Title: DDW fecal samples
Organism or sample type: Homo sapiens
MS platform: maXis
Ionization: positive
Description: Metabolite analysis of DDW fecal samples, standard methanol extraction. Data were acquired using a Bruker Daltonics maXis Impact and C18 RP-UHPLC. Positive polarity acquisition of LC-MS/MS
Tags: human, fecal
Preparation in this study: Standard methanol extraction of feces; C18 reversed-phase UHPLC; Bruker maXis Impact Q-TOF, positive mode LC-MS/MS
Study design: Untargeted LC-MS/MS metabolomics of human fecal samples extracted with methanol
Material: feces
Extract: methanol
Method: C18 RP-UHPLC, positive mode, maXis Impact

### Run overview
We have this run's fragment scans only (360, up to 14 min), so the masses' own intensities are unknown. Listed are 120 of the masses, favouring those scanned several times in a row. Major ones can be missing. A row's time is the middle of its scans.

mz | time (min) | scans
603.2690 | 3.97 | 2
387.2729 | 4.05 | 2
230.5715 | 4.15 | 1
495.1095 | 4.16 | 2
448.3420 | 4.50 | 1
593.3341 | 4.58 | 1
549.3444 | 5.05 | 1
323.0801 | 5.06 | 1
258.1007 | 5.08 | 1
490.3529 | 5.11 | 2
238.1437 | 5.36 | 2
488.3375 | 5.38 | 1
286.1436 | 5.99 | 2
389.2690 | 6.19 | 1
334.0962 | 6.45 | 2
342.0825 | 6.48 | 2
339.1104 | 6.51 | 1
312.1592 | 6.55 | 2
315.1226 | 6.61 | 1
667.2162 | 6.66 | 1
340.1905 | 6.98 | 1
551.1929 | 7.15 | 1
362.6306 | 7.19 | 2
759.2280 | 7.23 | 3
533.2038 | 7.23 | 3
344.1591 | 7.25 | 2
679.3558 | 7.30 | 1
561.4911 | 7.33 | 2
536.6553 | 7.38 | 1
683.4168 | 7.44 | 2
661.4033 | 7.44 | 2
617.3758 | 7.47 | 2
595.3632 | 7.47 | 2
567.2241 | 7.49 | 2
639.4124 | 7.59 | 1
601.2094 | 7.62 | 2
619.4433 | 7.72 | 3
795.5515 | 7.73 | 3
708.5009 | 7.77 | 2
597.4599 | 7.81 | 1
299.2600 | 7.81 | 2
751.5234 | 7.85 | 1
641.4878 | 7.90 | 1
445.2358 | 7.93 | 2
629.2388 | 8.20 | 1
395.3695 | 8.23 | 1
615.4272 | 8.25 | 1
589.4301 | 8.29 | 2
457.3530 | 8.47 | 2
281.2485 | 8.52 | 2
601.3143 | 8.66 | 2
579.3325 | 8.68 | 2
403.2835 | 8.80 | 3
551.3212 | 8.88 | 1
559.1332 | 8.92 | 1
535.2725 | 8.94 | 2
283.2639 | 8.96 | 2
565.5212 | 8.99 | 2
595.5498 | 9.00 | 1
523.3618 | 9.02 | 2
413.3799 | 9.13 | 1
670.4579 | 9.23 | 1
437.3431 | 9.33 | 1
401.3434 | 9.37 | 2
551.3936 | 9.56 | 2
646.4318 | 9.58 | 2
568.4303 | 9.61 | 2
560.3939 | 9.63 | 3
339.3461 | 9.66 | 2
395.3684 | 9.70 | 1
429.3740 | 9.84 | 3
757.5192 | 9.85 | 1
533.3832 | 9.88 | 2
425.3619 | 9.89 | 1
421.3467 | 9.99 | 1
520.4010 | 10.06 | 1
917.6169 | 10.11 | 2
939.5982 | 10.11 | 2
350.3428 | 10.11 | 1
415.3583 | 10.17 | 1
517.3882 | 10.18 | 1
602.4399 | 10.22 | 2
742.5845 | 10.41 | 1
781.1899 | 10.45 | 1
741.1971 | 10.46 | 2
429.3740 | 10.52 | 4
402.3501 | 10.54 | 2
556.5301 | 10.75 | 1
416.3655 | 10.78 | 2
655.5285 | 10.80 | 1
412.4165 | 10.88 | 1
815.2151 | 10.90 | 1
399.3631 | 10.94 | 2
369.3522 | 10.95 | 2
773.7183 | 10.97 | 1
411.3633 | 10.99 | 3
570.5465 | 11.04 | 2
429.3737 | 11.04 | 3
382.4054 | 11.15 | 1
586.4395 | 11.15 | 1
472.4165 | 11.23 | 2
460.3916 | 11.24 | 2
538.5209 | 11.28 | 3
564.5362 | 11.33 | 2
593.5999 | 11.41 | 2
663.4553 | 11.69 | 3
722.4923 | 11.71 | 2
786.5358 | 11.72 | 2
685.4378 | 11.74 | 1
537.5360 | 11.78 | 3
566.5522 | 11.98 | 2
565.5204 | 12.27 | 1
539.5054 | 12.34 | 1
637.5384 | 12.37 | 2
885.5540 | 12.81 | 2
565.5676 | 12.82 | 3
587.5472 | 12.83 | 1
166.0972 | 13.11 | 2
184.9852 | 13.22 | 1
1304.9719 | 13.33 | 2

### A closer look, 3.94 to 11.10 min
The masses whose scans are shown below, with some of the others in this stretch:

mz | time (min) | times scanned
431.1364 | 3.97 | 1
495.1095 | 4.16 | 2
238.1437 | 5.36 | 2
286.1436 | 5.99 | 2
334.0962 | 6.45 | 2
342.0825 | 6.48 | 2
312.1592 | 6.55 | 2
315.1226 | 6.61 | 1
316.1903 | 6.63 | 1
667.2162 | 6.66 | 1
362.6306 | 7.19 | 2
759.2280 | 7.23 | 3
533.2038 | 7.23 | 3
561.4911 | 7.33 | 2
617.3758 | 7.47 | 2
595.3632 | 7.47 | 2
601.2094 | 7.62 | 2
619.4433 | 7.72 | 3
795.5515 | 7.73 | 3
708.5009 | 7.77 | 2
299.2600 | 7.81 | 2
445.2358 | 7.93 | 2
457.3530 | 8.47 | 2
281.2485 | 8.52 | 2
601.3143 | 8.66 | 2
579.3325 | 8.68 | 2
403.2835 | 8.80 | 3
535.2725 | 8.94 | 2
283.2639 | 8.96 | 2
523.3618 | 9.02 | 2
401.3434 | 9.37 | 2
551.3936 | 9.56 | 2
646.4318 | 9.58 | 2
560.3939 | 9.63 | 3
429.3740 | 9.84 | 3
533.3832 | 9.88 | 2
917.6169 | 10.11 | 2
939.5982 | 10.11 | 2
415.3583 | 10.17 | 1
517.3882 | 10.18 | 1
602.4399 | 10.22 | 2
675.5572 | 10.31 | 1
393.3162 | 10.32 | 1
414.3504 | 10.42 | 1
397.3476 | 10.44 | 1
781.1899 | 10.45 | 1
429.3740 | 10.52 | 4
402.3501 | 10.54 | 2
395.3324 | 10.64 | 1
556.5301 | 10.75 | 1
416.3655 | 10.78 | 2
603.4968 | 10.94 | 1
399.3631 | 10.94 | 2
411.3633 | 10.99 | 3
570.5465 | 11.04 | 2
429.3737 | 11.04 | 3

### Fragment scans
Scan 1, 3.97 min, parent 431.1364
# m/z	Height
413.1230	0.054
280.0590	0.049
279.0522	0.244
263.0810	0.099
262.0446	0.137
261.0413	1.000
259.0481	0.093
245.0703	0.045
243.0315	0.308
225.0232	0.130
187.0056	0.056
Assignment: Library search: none. No formula scored well.

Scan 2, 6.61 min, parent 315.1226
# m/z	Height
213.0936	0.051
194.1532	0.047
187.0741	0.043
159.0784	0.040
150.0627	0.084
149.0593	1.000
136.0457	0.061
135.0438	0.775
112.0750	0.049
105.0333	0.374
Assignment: [M+H]+ of C18H18O5; a weak lead is Diethylene glycol dibenzoate, O=C(OCCOCCOC(=O)c1ccccc1)c1ccccc1 or something close to it. Estimated probability 0.54.
Annotated peaks:
149.0593 C9H9O2+ (C9H10O3 lost)
135.0438 C8H7O2+ (C10H12O3 lost)
105.0333 C7H5O+
Possible structures for C18H18O5 [M+H]+ (probability):
49% Diethylene glycol dibenzoate, O=C(OCCOCCOC(=O)c1ccccc1)c1ccccc1
51% something else

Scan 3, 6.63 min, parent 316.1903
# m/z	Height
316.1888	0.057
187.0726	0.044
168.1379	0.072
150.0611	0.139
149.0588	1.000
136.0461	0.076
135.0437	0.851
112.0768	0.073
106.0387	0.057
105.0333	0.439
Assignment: Best ion formula, uncertain: C19H26NO3+. A better scan would help confirm this. Estimated probability 0.73.
Annotated peaks:
316.1888 C19H26NO3+ precursor
168.1379 C10H18NO+ (C9H8O2 lost)
149.0588 C9H9O2+ (C10H17NO lost)
135.0437 C8H7O2+ (C11H19NO lost)
105.0333 C7H5O+
Possible structures for C19H22O3 [M+NH4]+ (probability):
26% 2-(4-tert-butylphenoxy)ethyl benzoate, CC(C)(C)c1ccc(OCCOC(=O)c2ccccc2)cc1
74% something else

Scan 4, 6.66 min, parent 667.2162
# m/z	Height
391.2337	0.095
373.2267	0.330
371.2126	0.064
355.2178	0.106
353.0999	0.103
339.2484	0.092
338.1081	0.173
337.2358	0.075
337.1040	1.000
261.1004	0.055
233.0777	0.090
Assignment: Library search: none. Ranked ion formulas (unconfirmed): C33H35N2O13+ 0.09.

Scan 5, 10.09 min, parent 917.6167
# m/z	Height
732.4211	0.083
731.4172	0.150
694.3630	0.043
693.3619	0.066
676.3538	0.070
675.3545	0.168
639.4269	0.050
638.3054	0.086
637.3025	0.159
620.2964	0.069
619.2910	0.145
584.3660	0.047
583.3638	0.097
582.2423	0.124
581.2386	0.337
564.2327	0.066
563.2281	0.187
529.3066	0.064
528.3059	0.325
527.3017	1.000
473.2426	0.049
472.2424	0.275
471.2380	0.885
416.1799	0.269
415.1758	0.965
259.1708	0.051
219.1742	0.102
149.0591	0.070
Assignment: [M+H]+ of C56H84O10; best candidate, uncertain: CC(C)(C)c1cc(CCC(=O)OCC(CO)(COC(=O)CCc2cc(C(C)(C)C)c(O)c(C(C)(C)C)c2)COC(=O)CCc2cc(C(C)(C)C)c(O)c(C(C)(C)C)c2)cc(C(C)(C)C)c1O. A better scan would help confirm this. Estimated probability 0.68.
Annotated peaks:
731.4172 C44H59O9+ (C12H26O lost)
693.3619 C40H53O10+
675.3545 C40H51O9+
639.4269 C39H59O7+
637.3025 C36H45O10+
619.2910 C36H43O9+
583.3638 C35H51O7+
581.2386 C32H37O10+
563.2281 C32H35O9+
527.3017 C31H43O7+
471.2380 C27H35O7+
415.1758 C23H27O7+
219.1742 C15H23O+
149.0591 C9H9O2+
Possible structures for C56H84O10 [M+H]+ (probability):
68% CC(C)(C)c1cc(CCC(=O)OCC(CO)(COC(=O)CCc2cc(C(C)(C)C)c(O)c(C(C)(C)C)c2)COC(=O)CCc2cc(C(C)(C)C)c(O)c(C(C)(C)C)c2)cc(C(C)(C)C)c1O
32% something else

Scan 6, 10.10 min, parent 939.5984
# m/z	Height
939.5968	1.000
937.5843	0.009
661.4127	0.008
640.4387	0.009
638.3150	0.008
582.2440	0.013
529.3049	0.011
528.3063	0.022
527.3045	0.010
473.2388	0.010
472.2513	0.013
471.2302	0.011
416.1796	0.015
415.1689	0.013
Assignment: Elutes with scan 5, and together they fit one molecule, C56H84O10, as [M+H]+ there and [M+Na]+ here. [M+Na]+ of C56H84O10; best candidate, uncertain: CC(C)(C)c1cc(CCC(=O)OCC(CO)(COC(=O)CCc2cc(C(C)(C)C)c(O)c(C(C)(C)C)c2)COC(=O)CCc2cc(C(C)(C)C)c(O)c(C(C)(C)C)c2)cc(C(C)(C)C)c1O. This ion alone may not settle the call. Estimated probability 0.66.
Annotated peaks:
939.5968 C56H84NaO10+ precursor
661.4127 C41H57O7+
473.2388 C23H37O10+

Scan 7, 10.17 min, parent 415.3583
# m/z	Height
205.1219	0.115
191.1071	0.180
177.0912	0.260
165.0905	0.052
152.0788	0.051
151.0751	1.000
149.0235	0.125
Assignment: Best ion formula, uncertain: C28H47O2+. Estimated probability 0.87. Class: Prenol lipids.
Annotated peaks:
205.1219 C13H17O2+
191.1071 C12H15O2+
177.0912 C11H13O2+
165.0905 C10H13O2+
151.0751 C9H11O2+
Possible structures for C28H46O2 [M+H]+ (probability):
15% CC(C)=CCCC(C)CCCC(C)CCCC1(C)CCc2cc(O)c(C)c(C)c2O1
13% CC(C)=CCCC(C)CCCC(C)CCCC1(C)CCc2c(C)c(O)cc(C)c2O1
72% something else

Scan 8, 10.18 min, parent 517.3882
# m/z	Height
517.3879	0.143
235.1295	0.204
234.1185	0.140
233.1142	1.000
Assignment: Likely formula C30H54O5 ([M+Na]+, ion C30H54NaO5+). A better scan would help confirm this. Estimated probability 0.82.
Annotated peaks:
517.3879 C30H54NaO5+ precursor
235.1295 C12H20NaO3+
233.1142 C12H18NaO3+

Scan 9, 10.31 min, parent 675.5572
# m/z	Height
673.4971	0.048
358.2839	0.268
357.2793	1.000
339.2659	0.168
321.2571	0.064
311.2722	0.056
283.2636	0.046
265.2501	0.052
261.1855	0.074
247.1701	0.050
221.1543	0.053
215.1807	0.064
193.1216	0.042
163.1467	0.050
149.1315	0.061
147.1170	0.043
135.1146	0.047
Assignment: Likely formula C42H74O6 ([M+H]+, ion C42H75O6+). Estimated probability 0.88.
Annotated peaks:
357.2793 C24H37O2+
321.2571 C24H33+
311.2722 C23H35+
283.2636 C18H35O2+
261.1855 C17H25O2+
247.1701 C16H23O2+
221.1543 C14H21O2+
215.1807 C16H23+
193.1216 C12H17O2+
147.1170 C11H15+
Possible structures for C42H74O6 [M+H]+ (probability):
8% CCCCCCC(O)CCCCCCCCCCC(=O)OC1CCC2(C)C(CCC3C2CC(O)C2(C)C(C(C)CCC(=O)O)CCC32)C1 (in silico)
6% CCCCCCC(O)CCCCCCCCCCC(=O)OC1CCC2(C)C(C1)CC(O)C1C2CCC2(C)C(C(C)CCC(=O)O)CCC12 (in silico)
86% something else

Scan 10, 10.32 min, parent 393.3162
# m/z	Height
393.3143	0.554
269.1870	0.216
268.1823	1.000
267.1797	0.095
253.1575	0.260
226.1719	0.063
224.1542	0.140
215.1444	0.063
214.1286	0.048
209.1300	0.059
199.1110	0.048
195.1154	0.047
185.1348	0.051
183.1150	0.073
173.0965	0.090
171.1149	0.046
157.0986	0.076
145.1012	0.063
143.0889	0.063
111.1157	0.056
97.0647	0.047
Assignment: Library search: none. Ranked ion formulas (unconfirmed): C28H41O+ 0.63. If C28H41O+: fragment formulas: 253.1575 C18H21O+, 199.1110 C14H15O+, 173.0965 C12H13O+, 145.1012 C11H13+, 97.0647 C6H9O+.

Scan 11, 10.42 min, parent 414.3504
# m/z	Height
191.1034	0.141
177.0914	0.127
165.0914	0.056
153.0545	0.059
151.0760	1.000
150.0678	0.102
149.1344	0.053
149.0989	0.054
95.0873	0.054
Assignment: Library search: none. Ranked ion formulas (unconfirmed): C24H49NO2P+ 0.11. Fragments with one fitting formula: 151.0760 C9H11O2+.

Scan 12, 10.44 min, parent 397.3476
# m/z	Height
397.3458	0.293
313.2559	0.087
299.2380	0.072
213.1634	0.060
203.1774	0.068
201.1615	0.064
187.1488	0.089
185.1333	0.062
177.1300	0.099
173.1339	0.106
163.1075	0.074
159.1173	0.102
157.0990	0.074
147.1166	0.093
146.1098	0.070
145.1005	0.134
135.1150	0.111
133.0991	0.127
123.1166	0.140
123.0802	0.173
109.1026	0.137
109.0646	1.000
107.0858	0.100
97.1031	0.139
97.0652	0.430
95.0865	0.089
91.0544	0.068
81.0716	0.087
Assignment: Best ion formula, uncertain: C28H45O+. This ion alone may not settle the call. Estimated probability 0.70.
Annotated peaks:
397.3458 C28H45O+ precursor
299.2380 C21H31O+ (C7H14 lost)
213.1634 C16H21+ (C12H24O lost)
187.1488 C14H19+
185.1333 C14H17+
159.1173 C12H15+
147.1166 C11H15+
145.1005 C11H13+
123.1166 C9H15+
123.0802 C8H11O+
109.0646 C7H9O+
107.0858 C8H11+
97.0652 C6H9O+
95.0865 C7H11+
91.0544 C7H7+

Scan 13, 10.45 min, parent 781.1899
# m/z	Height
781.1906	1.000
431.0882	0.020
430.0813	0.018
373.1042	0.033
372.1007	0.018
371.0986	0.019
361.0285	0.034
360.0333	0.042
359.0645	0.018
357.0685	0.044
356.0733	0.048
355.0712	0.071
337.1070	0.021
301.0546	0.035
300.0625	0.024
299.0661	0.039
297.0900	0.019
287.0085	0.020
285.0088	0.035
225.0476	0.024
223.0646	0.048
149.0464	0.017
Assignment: Reads as siloxane background ion. Estimated probability 0.95.

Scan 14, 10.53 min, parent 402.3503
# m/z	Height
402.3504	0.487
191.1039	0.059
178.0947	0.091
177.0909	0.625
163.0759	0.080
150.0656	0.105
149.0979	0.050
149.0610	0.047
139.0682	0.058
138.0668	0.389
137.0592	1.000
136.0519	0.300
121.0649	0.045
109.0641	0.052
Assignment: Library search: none. Ranked ion formulas (unconfirmed): C23H49NO2P+ 0.12.

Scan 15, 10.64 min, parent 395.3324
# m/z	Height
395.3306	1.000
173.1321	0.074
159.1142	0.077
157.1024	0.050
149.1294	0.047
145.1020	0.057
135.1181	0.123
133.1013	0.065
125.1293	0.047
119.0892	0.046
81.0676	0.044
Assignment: Best ion formula, uncertain: C28H43O+.

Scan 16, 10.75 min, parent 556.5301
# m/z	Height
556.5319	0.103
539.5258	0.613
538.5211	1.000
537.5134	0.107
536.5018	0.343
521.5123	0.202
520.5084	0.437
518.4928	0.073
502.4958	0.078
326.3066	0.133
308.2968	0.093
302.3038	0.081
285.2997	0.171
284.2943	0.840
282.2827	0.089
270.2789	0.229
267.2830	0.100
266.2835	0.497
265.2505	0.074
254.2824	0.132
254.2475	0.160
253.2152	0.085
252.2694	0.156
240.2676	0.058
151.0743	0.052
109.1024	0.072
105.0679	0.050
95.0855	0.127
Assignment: Probably Cer 34:0;O3, C34H69NO4, as [M+H]+. Estimated probability 0.84.
Annotated peaks:
556.5319 C34H70NO4+ precursor
538.5211 C34H68NO3+ (H2O lost)
520.5084 C34H66NO2+ (2 H2O lost)
502.4958 C34H64NO+ (3 H2O lost)
326.3066 C20H40NO2+
302.3038 C18H40NO2+
284.2943 C18H38NO+
270.2789 C17H36NO+
266.2835 C18H36N+
254.2475 C16H32NO+
253.2152 C16H29O2+
252.2694 C17H34N+
240.2676 C16H34N+
95.0855 C7H11+

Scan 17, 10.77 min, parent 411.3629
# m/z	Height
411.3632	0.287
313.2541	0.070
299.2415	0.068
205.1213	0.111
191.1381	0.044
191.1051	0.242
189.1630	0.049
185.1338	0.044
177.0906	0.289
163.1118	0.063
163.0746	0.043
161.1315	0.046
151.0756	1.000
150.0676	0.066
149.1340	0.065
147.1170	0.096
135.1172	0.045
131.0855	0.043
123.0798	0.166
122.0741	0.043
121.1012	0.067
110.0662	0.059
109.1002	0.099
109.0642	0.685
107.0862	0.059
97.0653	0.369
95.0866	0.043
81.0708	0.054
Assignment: Composition C29H47O+; not identified further. A better scan would help confirm this. Some main peaks are unassigned, so the spectrum may be mixed.

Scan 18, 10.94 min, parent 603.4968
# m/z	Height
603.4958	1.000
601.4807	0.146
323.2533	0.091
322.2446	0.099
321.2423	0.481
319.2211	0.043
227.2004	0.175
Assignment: Likely formula C36H68O5 ([M+Na]+, ion C36H68NaO5+). Estimated probability 0.84.
Annotated peaks:
603.4958 C36H68NaO5+ precursor
321.2423 C20H33O3+
227.2004 C14H27O2+
Possible structures for C36H68O5 [M+Na]+ (probability):
25% 12-[(Z,12R)-12-hydroxyoctadec-9-enoyl]oxyoctadecanoic acid, CCCCCCC(O)CC=CCCCCCCCC(=O)OC(CCCCCC)CCCCCCCCCCC(=O)O
7% [(Z,12R)-12-hydroxyoctadec-9-enoyl] 12-hydroxyoctadecanoate, CCCCCCC(O)CC=CCCCCCCCC(=O)OC(=O)CCCCCCCCCCC(O)CCCCCC
68% something else

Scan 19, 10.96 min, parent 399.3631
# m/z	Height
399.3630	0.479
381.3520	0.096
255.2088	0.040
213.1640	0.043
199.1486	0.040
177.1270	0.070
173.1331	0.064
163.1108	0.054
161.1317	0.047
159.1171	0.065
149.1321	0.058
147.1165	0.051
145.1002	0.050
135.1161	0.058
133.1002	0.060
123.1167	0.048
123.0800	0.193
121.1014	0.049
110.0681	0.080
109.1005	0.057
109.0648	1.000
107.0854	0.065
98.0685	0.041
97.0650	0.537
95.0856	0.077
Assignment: [M+H]+ of C28H46O; best candidate, uncertain: campest-4-en-3-one, CC(C)C(C)CCC(C)C1CCC2C3CCC4=CC(=O)CCC4(C)C3CCC12C. Estimated probability 0.69. Class: Steroids and steroid derivatives.
Annotated peaks:
399.3630 C28H47O+ precursor
381.3520 C28H45+ (H2O lost)
213.1640 C16H21+ (C12H26O lost)
199.1486 C15H19+
177.1270 C12H17O+
173.1331 C13H17+
163.1108 C11H15O+
161.1317 C12H17+
159.1171 C12H15+
149.1321 C11H17+
147.1165 C11H15+
135.1161 C10H15+
123.1167 C9H15+
123.0800 C8H11O+
121.1014 C9H13+
109.1005 C8H13+
109.0648 C7H9O+
107.0854 C8H11+
97.0650 C6H9O+
95.0856 C7H11+
Possible structures for C28H46O [M+H]+ (probability):
69% campest-4-en-3-one, CC(C)C(C)CCC(C)C1CCC2C3CCC4=CC(=O)CCC4(C)C3CCC12C
3% CCC(C)CCCC(C)C1CCC2C3CCC4=CC(=O)CCC4(C)C3CCC12C
28% something else

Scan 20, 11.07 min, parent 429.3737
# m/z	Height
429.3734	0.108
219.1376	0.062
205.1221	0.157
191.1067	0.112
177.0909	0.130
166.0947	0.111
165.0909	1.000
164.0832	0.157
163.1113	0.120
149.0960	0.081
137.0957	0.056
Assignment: Likely formula C29H48O2 ([M+H]+, ion C29H49O2+). Estimated probability 0.74.
Annotated peaks:
429.3734 C29H49O2+ precursor
219.1376 C14H19O2+
205.1221 C13H17O2+
191.1067 C12H15O2+
177.0909 C11H13O2+
165.0909 C10H13O2+
164.0832 C10H12O2+•
163.1113 C11H15O+
149.0960 C10H13O+
137.0957 C9H13O+

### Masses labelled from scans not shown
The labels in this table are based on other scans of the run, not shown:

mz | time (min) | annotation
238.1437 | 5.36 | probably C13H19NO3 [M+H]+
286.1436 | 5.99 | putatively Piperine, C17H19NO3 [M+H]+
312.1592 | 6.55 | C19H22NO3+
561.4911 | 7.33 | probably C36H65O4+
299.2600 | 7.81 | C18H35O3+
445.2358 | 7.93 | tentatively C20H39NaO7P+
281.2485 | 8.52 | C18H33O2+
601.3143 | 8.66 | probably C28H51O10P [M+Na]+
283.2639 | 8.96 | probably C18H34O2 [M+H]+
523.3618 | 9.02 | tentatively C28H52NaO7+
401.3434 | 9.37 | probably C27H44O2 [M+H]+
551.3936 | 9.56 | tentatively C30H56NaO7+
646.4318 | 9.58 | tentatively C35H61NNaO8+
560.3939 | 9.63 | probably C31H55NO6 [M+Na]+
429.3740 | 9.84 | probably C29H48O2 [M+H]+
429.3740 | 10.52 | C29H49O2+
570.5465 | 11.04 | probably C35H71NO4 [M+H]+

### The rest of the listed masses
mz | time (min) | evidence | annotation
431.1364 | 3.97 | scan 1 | unassigned
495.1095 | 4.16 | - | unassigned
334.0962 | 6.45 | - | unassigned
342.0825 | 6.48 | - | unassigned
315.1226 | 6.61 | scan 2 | tentatively Diethylene glycol dibenzoate or an isomer, C18H18O5 [M+H]+, usually a lab contaminant
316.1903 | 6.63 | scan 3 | tentatively C19H26NO3+
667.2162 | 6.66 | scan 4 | unassigned
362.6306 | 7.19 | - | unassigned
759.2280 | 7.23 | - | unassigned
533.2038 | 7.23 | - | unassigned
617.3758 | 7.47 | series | probably a PEG-type polymer or detergent, in a series with steps of C2H4O
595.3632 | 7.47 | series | probably a PEG-type polymer or detergent, in a series with steps of C2H4O
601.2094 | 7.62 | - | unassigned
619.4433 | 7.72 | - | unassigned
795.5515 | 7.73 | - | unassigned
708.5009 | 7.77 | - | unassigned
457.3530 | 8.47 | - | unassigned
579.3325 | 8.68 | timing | probably [M+H]+ of the molecule that gives 601.3143 (C28H51O10P)
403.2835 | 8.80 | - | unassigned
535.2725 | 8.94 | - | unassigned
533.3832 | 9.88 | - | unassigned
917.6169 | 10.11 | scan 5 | tentatively CC(C)(C)c1cc(CCC(=O)OCC(CO)(COC(=O)CCc2cc(C(C)(C)C)c(O)c(C(C)(C)C)c2)COC(=O)CCc2cc(C(C)(C)C)c(O)c(C(C)(C)C)c2)cc(C(C)(C)C)c1O, C56H84O10 [M+H]+, usually a lab contaminant
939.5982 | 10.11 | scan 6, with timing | probably [M+Na]+ of the molecule that gives 917.6169 (C56H84O10), usually a lab contaminant
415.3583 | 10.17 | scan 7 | tentatively C28H47O2+
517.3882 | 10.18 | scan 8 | probably C30H54O5 [M+Na]+
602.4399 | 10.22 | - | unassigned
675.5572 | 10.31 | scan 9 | probably C42H74O6 [M+H]+
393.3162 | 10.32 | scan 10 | unassigned
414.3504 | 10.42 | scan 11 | unassigned
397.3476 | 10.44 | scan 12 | tentatively C28H45O+
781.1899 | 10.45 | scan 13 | probably a siloxane background ion
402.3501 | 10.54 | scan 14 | unassigned
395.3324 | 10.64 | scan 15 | tentatively C28H43O+
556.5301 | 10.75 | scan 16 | likely Cer 34:0;O3, C34H69NO4 [M+H]+
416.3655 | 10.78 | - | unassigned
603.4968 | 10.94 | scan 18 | probably C36H68O5 [M+Na]+
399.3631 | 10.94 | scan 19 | tentatively campest-4-en-3-one, C28H46O [M+H]+
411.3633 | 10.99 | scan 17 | probably C29H47O+ (the spectrum may be mixed)
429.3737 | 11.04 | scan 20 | probably C29H48O2 [M+H]+

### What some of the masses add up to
- At 8.66 min, 2 masses probably come from one molecule, C28H51O10P: 601.3143 [M+Na]+ and 579.3325 [M+H]+.
- At 10.11 min, 2 masses probably come from one molecule, tentatively CC(C)(C)c1cc(CCC(=O)OCC(CO)(COC(=O)CCc2cc(C(C)(C)C)c(O)c(C(C)(C)C)c2)COC(=O)CCc2cc(C(C)(C)C)c(O)c(C(C)(C)C)c2)cc(C(C)(C)C)c1O (C56H84O10), usually a lab contaminant: 917.6169 [M+H]+ and 939.5982 [M+Na]+.